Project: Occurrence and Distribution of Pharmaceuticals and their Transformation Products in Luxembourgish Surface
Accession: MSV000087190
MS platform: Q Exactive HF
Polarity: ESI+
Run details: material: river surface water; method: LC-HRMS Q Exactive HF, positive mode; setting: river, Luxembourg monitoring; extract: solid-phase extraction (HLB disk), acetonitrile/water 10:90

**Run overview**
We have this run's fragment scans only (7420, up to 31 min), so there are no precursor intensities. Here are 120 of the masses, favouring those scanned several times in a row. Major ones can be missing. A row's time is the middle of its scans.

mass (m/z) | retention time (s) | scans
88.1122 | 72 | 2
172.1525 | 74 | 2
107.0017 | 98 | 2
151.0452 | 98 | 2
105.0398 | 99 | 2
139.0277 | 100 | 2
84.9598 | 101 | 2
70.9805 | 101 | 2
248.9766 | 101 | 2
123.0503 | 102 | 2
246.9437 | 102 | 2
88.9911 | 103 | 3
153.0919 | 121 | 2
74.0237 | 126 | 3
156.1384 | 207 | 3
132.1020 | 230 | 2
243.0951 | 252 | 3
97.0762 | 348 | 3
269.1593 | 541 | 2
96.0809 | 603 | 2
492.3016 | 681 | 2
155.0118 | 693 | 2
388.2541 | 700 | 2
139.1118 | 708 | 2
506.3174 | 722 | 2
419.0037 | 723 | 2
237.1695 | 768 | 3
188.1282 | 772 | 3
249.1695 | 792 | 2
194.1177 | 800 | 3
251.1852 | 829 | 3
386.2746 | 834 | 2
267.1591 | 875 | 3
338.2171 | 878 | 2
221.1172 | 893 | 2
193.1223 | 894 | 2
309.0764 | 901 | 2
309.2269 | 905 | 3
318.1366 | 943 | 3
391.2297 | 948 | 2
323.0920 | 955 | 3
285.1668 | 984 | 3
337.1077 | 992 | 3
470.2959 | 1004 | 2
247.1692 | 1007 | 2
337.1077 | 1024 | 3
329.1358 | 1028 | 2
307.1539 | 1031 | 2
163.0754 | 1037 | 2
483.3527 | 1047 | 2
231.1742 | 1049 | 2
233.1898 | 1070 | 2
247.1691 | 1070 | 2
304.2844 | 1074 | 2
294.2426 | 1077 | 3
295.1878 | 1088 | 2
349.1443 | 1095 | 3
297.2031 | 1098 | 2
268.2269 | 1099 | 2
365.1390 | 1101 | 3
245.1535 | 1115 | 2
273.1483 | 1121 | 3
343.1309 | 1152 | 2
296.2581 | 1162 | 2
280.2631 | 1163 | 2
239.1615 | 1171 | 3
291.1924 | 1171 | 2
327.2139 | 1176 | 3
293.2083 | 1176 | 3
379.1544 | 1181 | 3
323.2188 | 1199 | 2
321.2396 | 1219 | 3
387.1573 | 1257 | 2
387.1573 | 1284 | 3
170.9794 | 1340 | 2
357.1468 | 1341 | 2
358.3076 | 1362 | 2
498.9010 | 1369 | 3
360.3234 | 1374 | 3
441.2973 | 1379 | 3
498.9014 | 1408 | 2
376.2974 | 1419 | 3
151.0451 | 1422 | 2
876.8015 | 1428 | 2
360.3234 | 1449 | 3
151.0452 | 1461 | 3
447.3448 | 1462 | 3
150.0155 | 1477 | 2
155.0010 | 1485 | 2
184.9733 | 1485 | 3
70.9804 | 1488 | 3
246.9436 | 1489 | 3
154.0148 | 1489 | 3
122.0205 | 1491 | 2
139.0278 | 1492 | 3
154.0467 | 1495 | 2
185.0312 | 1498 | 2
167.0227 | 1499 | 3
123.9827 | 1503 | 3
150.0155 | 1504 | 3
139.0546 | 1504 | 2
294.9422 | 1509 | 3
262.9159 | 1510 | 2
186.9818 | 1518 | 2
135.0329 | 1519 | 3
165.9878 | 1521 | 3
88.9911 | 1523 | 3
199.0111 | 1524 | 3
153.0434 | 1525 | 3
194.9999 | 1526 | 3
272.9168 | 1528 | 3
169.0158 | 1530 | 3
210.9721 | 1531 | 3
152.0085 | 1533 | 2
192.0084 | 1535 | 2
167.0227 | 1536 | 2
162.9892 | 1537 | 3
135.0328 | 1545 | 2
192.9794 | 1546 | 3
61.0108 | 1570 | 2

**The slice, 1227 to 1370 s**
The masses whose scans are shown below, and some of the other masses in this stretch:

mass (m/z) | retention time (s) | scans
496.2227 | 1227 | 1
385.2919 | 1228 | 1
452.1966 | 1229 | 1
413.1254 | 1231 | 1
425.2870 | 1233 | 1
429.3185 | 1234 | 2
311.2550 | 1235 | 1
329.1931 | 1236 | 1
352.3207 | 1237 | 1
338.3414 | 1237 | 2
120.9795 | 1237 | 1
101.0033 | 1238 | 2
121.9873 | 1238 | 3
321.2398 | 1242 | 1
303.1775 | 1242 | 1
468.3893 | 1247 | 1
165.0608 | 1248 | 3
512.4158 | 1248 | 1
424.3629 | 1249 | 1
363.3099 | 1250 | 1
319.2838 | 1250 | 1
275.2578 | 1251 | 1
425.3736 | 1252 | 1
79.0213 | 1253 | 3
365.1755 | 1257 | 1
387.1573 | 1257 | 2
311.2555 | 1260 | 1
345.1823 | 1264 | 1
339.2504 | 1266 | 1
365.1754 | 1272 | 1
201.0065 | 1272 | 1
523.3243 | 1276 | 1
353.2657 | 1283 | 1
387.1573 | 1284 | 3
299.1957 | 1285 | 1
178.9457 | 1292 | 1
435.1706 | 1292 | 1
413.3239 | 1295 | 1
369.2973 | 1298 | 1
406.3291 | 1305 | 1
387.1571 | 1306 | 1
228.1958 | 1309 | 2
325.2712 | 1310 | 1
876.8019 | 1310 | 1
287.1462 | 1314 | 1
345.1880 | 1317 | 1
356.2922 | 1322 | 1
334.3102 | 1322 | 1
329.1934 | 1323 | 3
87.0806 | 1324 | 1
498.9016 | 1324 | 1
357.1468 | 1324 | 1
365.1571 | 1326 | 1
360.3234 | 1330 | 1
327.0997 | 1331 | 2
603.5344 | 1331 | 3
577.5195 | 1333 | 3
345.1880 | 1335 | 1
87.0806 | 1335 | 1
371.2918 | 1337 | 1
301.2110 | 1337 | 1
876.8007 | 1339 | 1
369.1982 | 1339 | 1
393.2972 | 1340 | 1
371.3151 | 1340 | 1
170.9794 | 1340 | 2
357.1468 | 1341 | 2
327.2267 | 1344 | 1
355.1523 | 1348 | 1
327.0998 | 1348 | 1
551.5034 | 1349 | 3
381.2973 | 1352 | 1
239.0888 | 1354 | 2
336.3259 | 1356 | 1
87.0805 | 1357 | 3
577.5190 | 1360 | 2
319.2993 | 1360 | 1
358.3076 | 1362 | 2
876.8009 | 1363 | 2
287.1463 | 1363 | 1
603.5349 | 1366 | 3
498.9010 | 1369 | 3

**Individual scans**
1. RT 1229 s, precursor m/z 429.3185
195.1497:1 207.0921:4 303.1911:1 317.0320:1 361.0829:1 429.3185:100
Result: Composition C22H46NaO6+; not identified further. This ion alone may not settle the call.

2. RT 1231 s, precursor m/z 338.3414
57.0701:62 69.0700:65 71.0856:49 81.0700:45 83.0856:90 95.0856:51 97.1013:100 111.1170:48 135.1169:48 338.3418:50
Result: C22H44NO+; most likely C22H43NO as [M+H]+. No structure assigned. Class: Fatty Acyls.
Peak assignments:
  57.0701 C4H9+
  69.0700 C5H9+
  71.0856 C5H11+
  81.0700 C6H9+
  83.0856 C6H11+
  95.0856 C7H11+
  97.1013 C7H13+
  111.1170 C8H15+
  135.1169 C10H15+
  338.3418 precursor

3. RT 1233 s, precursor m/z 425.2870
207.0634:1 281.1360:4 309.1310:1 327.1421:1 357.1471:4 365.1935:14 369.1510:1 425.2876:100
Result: Composition C22H42NaO6+; not identified further. This ion alone may not settle the call.

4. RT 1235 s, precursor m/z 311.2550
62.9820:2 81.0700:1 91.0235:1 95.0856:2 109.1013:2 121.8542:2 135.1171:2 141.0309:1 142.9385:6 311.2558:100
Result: Composition C17H36NaO3+; not identified further. This ion alone may not settle the call.

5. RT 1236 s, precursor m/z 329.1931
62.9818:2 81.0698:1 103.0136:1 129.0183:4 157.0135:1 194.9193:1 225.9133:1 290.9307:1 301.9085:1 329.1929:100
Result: Low-mass fragments fit 81.0698 C6H9+.

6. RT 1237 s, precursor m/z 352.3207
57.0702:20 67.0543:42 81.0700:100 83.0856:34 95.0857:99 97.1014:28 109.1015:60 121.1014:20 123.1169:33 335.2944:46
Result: Tentatively the lipid FA 22:3 (C22H38O2, [M+NH4]+).
Peak assignments:
  57.0702 C4H9+
  67.0543 C5H7+
  81.0700 C6H9+
  83.0856 C6H11+
  95.0857 C7H11+
  97.1014 C7H13+
  109.1015 C8H13+
  121.1014 C9H13+
  123.1169 C9H15+
  335.2944 C22H39O2+ loss of NH3

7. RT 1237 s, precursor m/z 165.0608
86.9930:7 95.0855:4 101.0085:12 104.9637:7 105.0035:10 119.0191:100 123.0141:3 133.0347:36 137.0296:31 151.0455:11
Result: Reads as magnesium adduct ion (MgC4H13O5+).

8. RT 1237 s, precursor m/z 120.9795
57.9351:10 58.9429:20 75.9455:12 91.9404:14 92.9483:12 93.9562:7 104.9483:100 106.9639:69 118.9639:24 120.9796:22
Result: Reads as inorganic or metal-containing ion.

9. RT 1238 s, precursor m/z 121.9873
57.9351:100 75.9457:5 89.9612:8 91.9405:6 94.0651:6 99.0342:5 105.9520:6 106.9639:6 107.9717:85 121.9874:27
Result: Reads as inorganic or metal-containing ion.

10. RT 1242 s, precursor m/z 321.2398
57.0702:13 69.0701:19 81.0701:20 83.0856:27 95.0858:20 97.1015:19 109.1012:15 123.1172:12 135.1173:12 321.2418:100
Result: Ion formula probably C18H34NaO3+.
Peak assignments:
  57.0702 C4H9+
  69.0701 C5H9+
  81.0701 C6H9+
  83.0856 C6H11+
  95.0858 C7H11+
  97.1015 C7H13+
  109.1012 C8H13+
  123.1172 C9H15+
  135.1173 C10H15+
  321.2418 precursor

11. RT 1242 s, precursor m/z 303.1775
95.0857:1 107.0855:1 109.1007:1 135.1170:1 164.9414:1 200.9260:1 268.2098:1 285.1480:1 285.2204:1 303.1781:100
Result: Ion formula probably C19H27OS+.

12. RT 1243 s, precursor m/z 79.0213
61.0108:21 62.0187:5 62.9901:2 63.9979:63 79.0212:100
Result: Best structure, with high confidence: Dimethyl sulfoxide, C[S+](C)[O-] (C2H6OS, [M+H]+).
Ranked candidates for C2H6OS [M+H]+:
  Dimethyl sulfoxide, C[S+](C)[O-] 90%
  something else 10%
Peak assignments:
  61.0108 C2H5S+ loss of H2O
  79.0212 precursor

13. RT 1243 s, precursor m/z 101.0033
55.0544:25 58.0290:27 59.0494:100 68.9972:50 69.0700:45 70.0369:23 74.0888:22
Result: Composition C2H6NaOS+; not identified further. This ion alone may not settle the call.

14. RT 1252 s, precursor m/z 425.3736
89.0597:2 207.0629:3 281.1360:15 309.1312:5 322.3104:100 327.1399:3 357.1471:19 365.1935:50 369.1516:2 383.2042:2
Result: Tentatively CCCCCCCCC=CCCCCCCCC(=O)NCCC[N+](C)(C)CC(=O)[O-] or a related isomer (C25H48N2O3, [M+H]+). Class: Carboxylic acids and derivatives.
Peak assignments:
  322.3104 C21H40NO+

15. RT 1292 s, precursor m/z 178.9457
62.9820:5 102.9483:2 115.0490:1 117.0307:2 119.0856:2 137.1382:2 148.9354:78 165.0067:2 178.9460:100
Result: Reads as inorganic or metal-containing ion. A better scan would help confirm this.

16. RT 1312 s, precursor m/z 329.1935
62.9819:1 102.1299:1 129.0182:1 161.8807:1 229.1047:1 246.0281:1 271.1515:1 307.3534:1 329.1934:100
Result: Ion formula probably C15H30NaO6+.
Peak assignments:
  129.0182 C5H5O4+
  229.1047 C9H18NaO5+
  271.1515 C12H24NaO5+ loss of C3H6O
  329.1934 precursor

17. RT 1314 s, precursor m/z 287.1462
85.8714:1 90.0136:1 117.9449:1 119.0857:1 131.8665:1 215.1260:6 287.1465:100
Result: Ion formula probably C12H24NaO6+.
Peak assignments:
  119.0857 C9H11+
  215.1260 C9H20NaO4+ loss of C3H4O2
  287.1465 precursor

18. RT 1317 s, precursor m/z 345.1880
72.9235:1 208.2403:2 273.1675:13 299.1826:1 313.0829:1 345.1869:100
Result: Not annotated.

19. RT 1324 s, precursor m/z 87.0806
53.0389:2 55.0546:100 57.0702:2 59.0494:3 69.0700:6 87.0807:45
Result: C5H11O+; most likely C5H10O as [M+H]+. No structure assigned. Class: Organooxygen compounds.
Ranked candidates for C5H10O [M+H]+:
  Pentanal, CCCCC=O 6%
  2-Pentanone, CCCC(C)=O 5%
  Isovaleraldehyde, CC(C)CC=O 5%
  something else 84%
Peak assignments:
  55.0546 C4H7+ loss of CH4O
  69.0700 C5H9+ loss of H2O
  87.0807 precursor

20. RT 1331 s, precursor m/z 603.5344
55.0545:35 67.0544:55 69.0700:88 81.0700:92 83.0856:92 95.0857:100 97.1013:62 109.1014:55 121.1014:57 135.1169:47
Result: Composition C39H71O4+; not identified further. Class: Glycerolipids.
Peak assignments:
  55.0545 C4H7+
  67.0544 C5H7+
  69.0700 C5H9+
  81.0700 C6H9+
  83.0856 C6H11+
  95.0857 C7H11+
  97.1013 C7H13+
  109.1014 C8H13+
  121.1014 C9H13+
  135.1169 C10H15+

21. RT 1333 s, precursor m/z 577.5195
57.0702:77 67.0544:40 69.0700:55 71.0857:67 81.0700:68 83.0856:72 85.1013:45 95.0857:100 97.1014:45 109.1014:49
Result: Composition C37H69O4+; not identified further. Class: Glycerolipids.
Peak assignments:
  57.0702 C4H9+
  67.0544 C5H7+
  69.0700 C5H9+
  71.0857 C5H11+
  81.0700 C6H9+
  83.0856 C6H11+
  85.1013 C6H13+
  95.0857 C7H11+
  97.1014 C7H13+
  109.1014 C8H13+

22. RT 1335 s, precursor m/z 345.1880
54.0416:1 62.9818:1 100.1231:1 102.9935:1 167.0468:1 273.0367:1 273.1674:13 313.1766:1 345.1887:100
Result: C15H30NaO7+; most likely C15H30O7 as [M+Na]+. No structure assigned.
Ranked candidates for C15H30O7 [M+Na]+:
  CCCCOCCOCCOCCOCCOCCC(=O)O 41%
  CC(O)COC(C)COC(C)COC(C)COCCC(=O)O 4%
  something else 55%
Peak assignments:
  273.1674 C12H26NaO5+ loss of C3H4O2
  345.1887 precursor

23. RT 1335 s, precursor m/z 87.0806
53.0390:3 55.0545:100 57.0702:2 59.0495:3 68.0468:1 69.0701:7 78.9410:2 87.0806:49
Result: C5H11O+; most likely C5H10O as [M+H]+. No structure assigned. Class: Organooxygen compounds.
Ranked candidates for C5H10O [M+H]+:
  Pentanal, CCCCC=O 6%
  2-Pentanone, CCCC(C)=O 5%
  Isovaleraldehyde, CC(C)CC=O 5%
  something else 84%
Peak assignments:
  55.0545 C4H7+ loss of CH4O
  69.0701 C5H9+ loss of H2O
  87.0806 precursor

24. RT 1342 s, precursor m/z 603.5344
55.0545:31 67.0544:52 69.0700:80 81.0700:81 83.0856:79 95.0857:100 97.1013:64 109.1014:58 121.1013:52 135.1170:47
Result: Composition C39H71O4+; not identified further. Class: Glycerolipids.
Peak assignments:
  55.0545 C4H7+
  67.0544 C5H7+
  69.0700 C5H9+
  81.0700 C6H9+
  83.0856 C6H11+
  95.0857 C7H11+
  97.1013 C7H13+
  109.1014 C8H13+
  121.1013 C9H13+
  135.1170 C10H15+

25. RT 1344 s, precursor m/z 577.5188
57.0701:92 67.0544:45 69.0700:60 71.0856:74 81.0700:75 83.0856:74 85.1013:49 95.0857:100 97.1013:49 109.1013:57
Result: Composition C37H69O4+; not identified further. Class: Glycerolipids.
Peak assignments:
  57.0701 C4H9+
  67.0544 C5H7+
  69.0700 C5H9+
  71.0856 C5H11+
  81.0700 C6H9+
  83.0856 C6H11+
  85.1013 C6H13+
  95.0857 C7H11+
  97.1013 C7H13+
  109.1013 C8H13+

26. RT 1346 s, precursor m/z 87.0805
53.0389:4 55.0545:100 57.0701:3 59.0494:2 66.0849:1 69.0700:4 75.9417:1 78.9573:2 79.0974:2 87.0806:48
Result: C5H11O+; most likely C5H10O as [M+H]+. No structure assigned. Class: Organooxygen compounds.
Ranked candidates for C5H10O [M+H]+:
  Pentanal, CCCCC=O 6%
  2-Pentanone, CCCC(C)=O 5%
  Isovaleraldehyde, CC(C)CC=O 5%
  something else 84%
Peak assignments:
  55.0545 C4H7+ loss of CH4O
  69.0700 C5H9+ loss of H2O
  87.0806 precursor

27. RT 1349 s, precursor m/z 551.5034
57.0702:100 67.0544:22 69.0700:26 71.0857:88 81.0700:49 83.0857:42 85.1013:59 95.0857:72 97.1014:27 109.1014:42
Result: Composition C35H67O4+; not identified further. Class: Glycerolipids.
Peak assignments:
  57.0702 C4H9+
  67.0544 C5H7+
  69.0700 C5H9+
  71.0857 C5H11+
  81.0700 C6H9+
  83.0857 C6H11+
  85.1013 C6H13+
  95.0857 C7H11+
  97.1014 C7H13+
  109.1014 C8H13+

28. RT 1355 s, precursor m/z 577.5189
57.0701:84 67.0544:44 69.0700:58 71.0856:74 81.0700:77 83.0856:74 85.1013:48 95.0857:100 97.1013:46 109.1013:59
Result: Composition C37H69O4+; not identified further. Class: Glycerolipids.
Peak assignments:
  57.0701 C4H9+
  67.0544 C5H7+
  69.0700 C5H9+
  71.0856 C5H11+
  81.0700 C6H9+
  83.0856 C6H11+
  85.1013 C6H13+
  95.0857 C7H11+
  97.1013 C7H13+
  109.1013 C8H13+

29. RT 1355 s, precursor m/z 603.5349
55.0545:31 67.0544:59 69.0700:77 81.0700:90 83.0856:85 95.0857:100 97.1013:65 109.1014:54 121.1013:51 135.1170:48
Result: C39H71O4+; most likely C39H72O5 as [M+H-H2O]+. No structure assigned. Class: Glycerolipids.
Peak assignments:
  55.0545 C4H7+
  67.0544 C5H7+
  69.0700 C5H9+
  81.0700 C6H9+
  83.0856 C6H11+
  95.0857 C7H11+
  97.1013 C7H13+
  109.1014 C8H13+
  121.1013 C9H13+
  135.1170 C10H15+

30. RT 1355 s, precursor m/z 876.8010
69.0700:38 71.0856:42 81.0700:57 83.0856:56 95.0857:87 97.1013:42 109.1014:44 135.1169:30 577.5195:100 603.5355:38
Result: triacylglycerol; TG 52:2; C55H102O6; [M+NH4]+. Only the total of carbons and double bonds is known.
Peak assignments:
  69.0700 C5H9+
  71.0856 C5H11+
  81.0700 C6H9+
  83.0856 C6H11+
  95.0857 C7H11+
  97.1013 C7H13+
  109.1014 C8H13+
  135.1169 C10H15+
  577.5195 C37H69O4+
  603.5355 C39H71O4+

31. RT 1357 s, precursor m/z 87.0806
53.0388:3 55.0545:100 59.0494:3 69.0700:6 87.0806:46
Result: C5H11O+; most likely C5H10O as [M+H]+. No structure assigned. Class: Organooxygen compounds.
Ranked candidates for C5H10O [M+H]+:
  Pentanal, CCCCC=O 6%
  2-Pentanone, CCCC(C)=O 5%
  Isovaleraldehyde, CC(C)CC=O 5%
  something else 84%
Peak assignments:
  55.0545 C4H7+ loss of CH4O
  69.0700 C5H9+ loss of H2O
  87.0806 precursor

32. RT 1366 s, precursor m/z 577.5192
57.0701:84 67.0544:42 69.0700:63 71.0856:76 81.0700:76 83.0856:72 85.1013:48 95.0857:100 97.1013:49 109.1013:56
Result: Composition C37H69O4+; not identified further. Class: Glycerolipids.
Peak assignments:
  57.0701 C4H9+
  67.0544 C5H7+
  69.0700 C5H9+
  71.0856 C5H11+
  81.0700 C6H9+
  83.0856 C6H11+
  85.1013 C6H13+
  95.0857 C7H11+
  97.1013 C7H13+
  109.1013 C8H13+

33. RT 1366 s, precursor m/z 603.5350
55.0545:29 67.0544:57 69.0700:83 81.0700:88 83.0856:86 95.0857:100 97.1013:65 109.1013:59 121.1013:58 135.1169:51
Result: Composition C39H71O4+; not identified further. Class: Glycerolipids.
Peak assignments:
  55.0545 C4H7+
  67.0544 C5H7+
  69.0700 C5H9+
  81.0700 C6H9+
  83.0856 C6H11+
  95.0857 C7H11+
  97.1013 C7H13+
  109.1013 C8H13+
  121.1013 C9H13+
  135.1169 C10H15+

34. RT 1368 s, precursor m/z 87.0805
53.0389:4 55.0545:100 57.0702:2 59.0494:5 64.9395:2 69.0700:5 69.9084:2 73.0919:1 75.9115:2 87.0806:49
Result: C5H11O+; most likely C5H10O as [M+H]+. No structure assigned. Class: Organooxygen compounds.
Ranked candidates for C5H10O [M+H]+:
  Pentanal, CCCCC=O 6%
  2-Pentanone, CCCC(C)=O 5%
  Isovaleraldehyde, CC(C)CC=O 5%
  something else 84%
Peak assignments:
  53.0389 C4H5+
  55.0545 C4H7+ loss of CH4O
  59.0494 C3H7O+ loss of C2H4
  69.0700 C5H9+ loss of H2O
  87.0806 precursor

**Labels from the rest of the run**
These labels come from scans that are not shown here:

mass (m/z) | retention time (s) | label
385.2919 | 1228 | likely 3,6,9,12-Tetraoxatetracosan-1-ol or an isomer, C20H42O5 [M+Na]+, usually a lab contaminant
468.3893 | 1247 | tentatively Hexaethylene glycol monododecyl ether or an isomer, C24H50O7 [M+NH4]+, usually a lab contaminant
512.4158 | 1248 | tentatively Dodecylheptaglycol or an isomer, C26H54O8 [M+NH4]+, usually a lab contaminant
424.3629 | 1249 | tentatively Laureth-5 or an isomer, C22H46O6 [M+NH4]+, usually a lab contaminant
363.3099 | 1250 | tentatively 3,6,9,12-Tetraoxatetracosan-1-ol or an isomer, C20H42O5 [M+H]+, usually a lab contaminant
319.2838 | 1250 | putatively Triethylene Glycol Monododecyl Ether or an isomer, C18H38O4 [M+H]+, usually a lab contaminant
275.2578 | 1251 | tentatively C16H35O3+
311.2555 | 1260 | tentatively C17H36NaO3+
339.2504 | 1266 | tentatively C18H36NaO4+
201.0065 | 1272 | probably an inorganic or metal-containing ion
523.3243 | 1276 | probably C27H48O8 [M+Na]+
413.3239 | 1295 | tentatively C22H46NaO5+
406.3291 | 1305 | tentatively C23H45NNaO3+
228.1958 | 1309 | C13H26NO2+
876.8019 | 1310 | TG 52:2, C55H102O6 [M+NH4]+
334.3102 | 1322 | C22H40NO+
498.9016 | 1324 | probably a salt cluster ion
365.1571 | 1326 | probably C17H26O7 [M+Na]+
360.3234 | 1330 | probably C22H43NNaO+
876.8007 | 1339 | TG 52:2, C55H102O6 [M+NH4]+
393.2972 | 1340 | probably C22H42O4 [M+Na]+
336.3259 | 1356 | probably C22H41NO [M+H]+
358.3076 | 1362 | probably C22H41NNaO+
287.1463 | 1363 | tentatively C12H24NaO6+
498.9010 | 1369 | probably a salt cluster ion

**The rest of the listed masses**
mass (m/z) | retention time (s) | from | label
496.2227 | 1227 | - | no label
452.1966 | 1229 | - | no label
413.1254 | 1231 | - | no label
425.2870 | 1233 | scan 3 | probably C22H42NaO6+
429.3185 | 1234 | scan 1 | probably C22H46NaO6+
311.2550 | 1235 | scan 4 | probably C17H36NaO3+
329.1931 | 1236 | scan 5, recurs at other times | no label (perhaps background, or a peak's tail)
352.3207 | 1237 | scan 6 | tentatively FA 22:3, C22H38O2 [M+NH4]+
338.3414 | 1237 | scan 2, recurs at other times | probably C22H43NO [M+H]+ (perhaps background, or a peak's tail)
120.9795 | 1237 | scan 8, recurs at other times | probably an inorganic or metal-containing ion (perhaps background, or a peak's tail)
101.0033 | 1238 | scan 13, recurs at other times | probably C2H6NaOS+ (perhaps background, or a peak's tail)
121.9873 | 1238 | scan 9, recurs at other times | probably an inorganic or metal-containing ion (perhaps background, or a peak's tail)
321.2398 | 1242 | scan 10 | tentatively C18H34NaO3+
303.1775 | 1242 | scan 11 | tentatively C19H27OS+
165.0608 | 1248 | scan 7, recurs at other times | probably a magnesium adduct ion (perhaps background, or a peak's tail)
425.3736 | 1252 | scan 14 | tentatively CCCCCCCCC=CCCCCCCCC(=O)NCCC[N+](C)(C)CC(=O)[O-] or an isomer, C25H48N2O3 [M+H]+, usually a lab contaminant
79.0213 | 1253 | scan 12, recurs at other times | Dimethyl sulfoxide, C2H6OS [M+H]+, usually a lab contaminant (perhaps background, or a peak's tail)
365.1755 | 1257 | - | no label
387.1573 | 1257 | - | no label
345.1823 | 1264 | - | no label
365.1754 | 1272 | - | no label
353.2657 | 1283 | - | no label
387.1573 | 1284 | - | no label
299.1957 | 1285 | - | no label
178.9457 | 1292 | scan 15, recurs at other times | probably an inorganic or metal-containing ion (perhaps background, or a peak's tail)
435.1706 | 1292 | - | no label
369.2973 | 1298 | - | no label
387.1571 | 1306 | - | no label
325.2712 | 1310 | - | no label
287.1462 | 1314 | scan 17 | tentatively C12H24NaO6+
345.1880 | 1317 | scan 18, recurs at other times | no label (perhaps background, or a peak's tail)
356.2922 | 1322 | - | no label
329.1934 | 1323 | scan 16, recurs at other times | tentatively C15H30NaO6+ (perhaps background, or a peak's tail)
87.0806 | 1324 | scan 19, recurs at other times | probably C5H10O [M+H]+ (perhaps background, or a peak's tail)
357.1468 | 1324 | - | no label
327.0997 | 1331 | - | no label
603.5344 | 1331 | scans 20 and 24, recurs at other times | C39H71O4+ (perhaps background, or a peak's tail)
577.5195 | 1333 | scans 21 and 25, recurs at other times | C37H69O4+ (perhaps background, or a peak's tail)
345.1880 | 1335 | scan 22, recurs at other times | probably C15H30O7 [M+Na]+ (perhaps background, or a peak's tail)
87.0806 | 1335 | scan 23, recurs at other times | probably C5H10O [M+H]+ (perhaps background, or a peak's tail)
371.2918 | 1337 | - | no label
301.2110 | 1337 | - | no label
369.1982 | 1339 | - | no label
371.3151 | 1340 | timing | probably [M+H]+ of the molecule that gives 393.2972 (C22H42O4)
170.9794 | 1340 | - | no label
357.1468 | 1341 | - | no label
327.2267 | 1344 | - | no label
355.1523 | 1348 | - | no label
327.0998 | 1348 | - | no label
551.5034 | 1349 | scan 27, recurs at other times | C35H67O4+ (perhaps background, or a peak's tail)
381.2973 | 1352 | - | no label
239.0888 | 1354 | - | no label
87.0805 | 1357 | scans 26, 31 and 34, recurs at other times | probably C5H10O [M+H]+ (perhaps background, or a peak's tail)
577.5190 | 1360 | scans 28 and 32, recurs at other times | C37H69O4+ (perhaps background, or a peak's tail)
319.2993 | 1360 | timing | probably [M+H-NH3]+ of the molecule that gives 336.3259 (C22H41NO)
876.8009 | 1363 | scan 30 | TG 52:2, C55H102O6 [M+NH4]+
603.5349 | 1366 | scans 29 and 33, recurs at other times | probably C39H72O5 [M+H-H2O]+ (perhaps background, or a peak's tail)

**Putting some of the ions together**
- At 1340 s, 2 masses probably come from one molecule, C22H42O4: 393.2972 [M+Na]+ and 371.3151 [M+H]+.
- At 1356 s, 2 masses probably come from one molecule, C22H41NO: 336.3259 [M+H]+ and 319.2993 [M+H-NH3]+.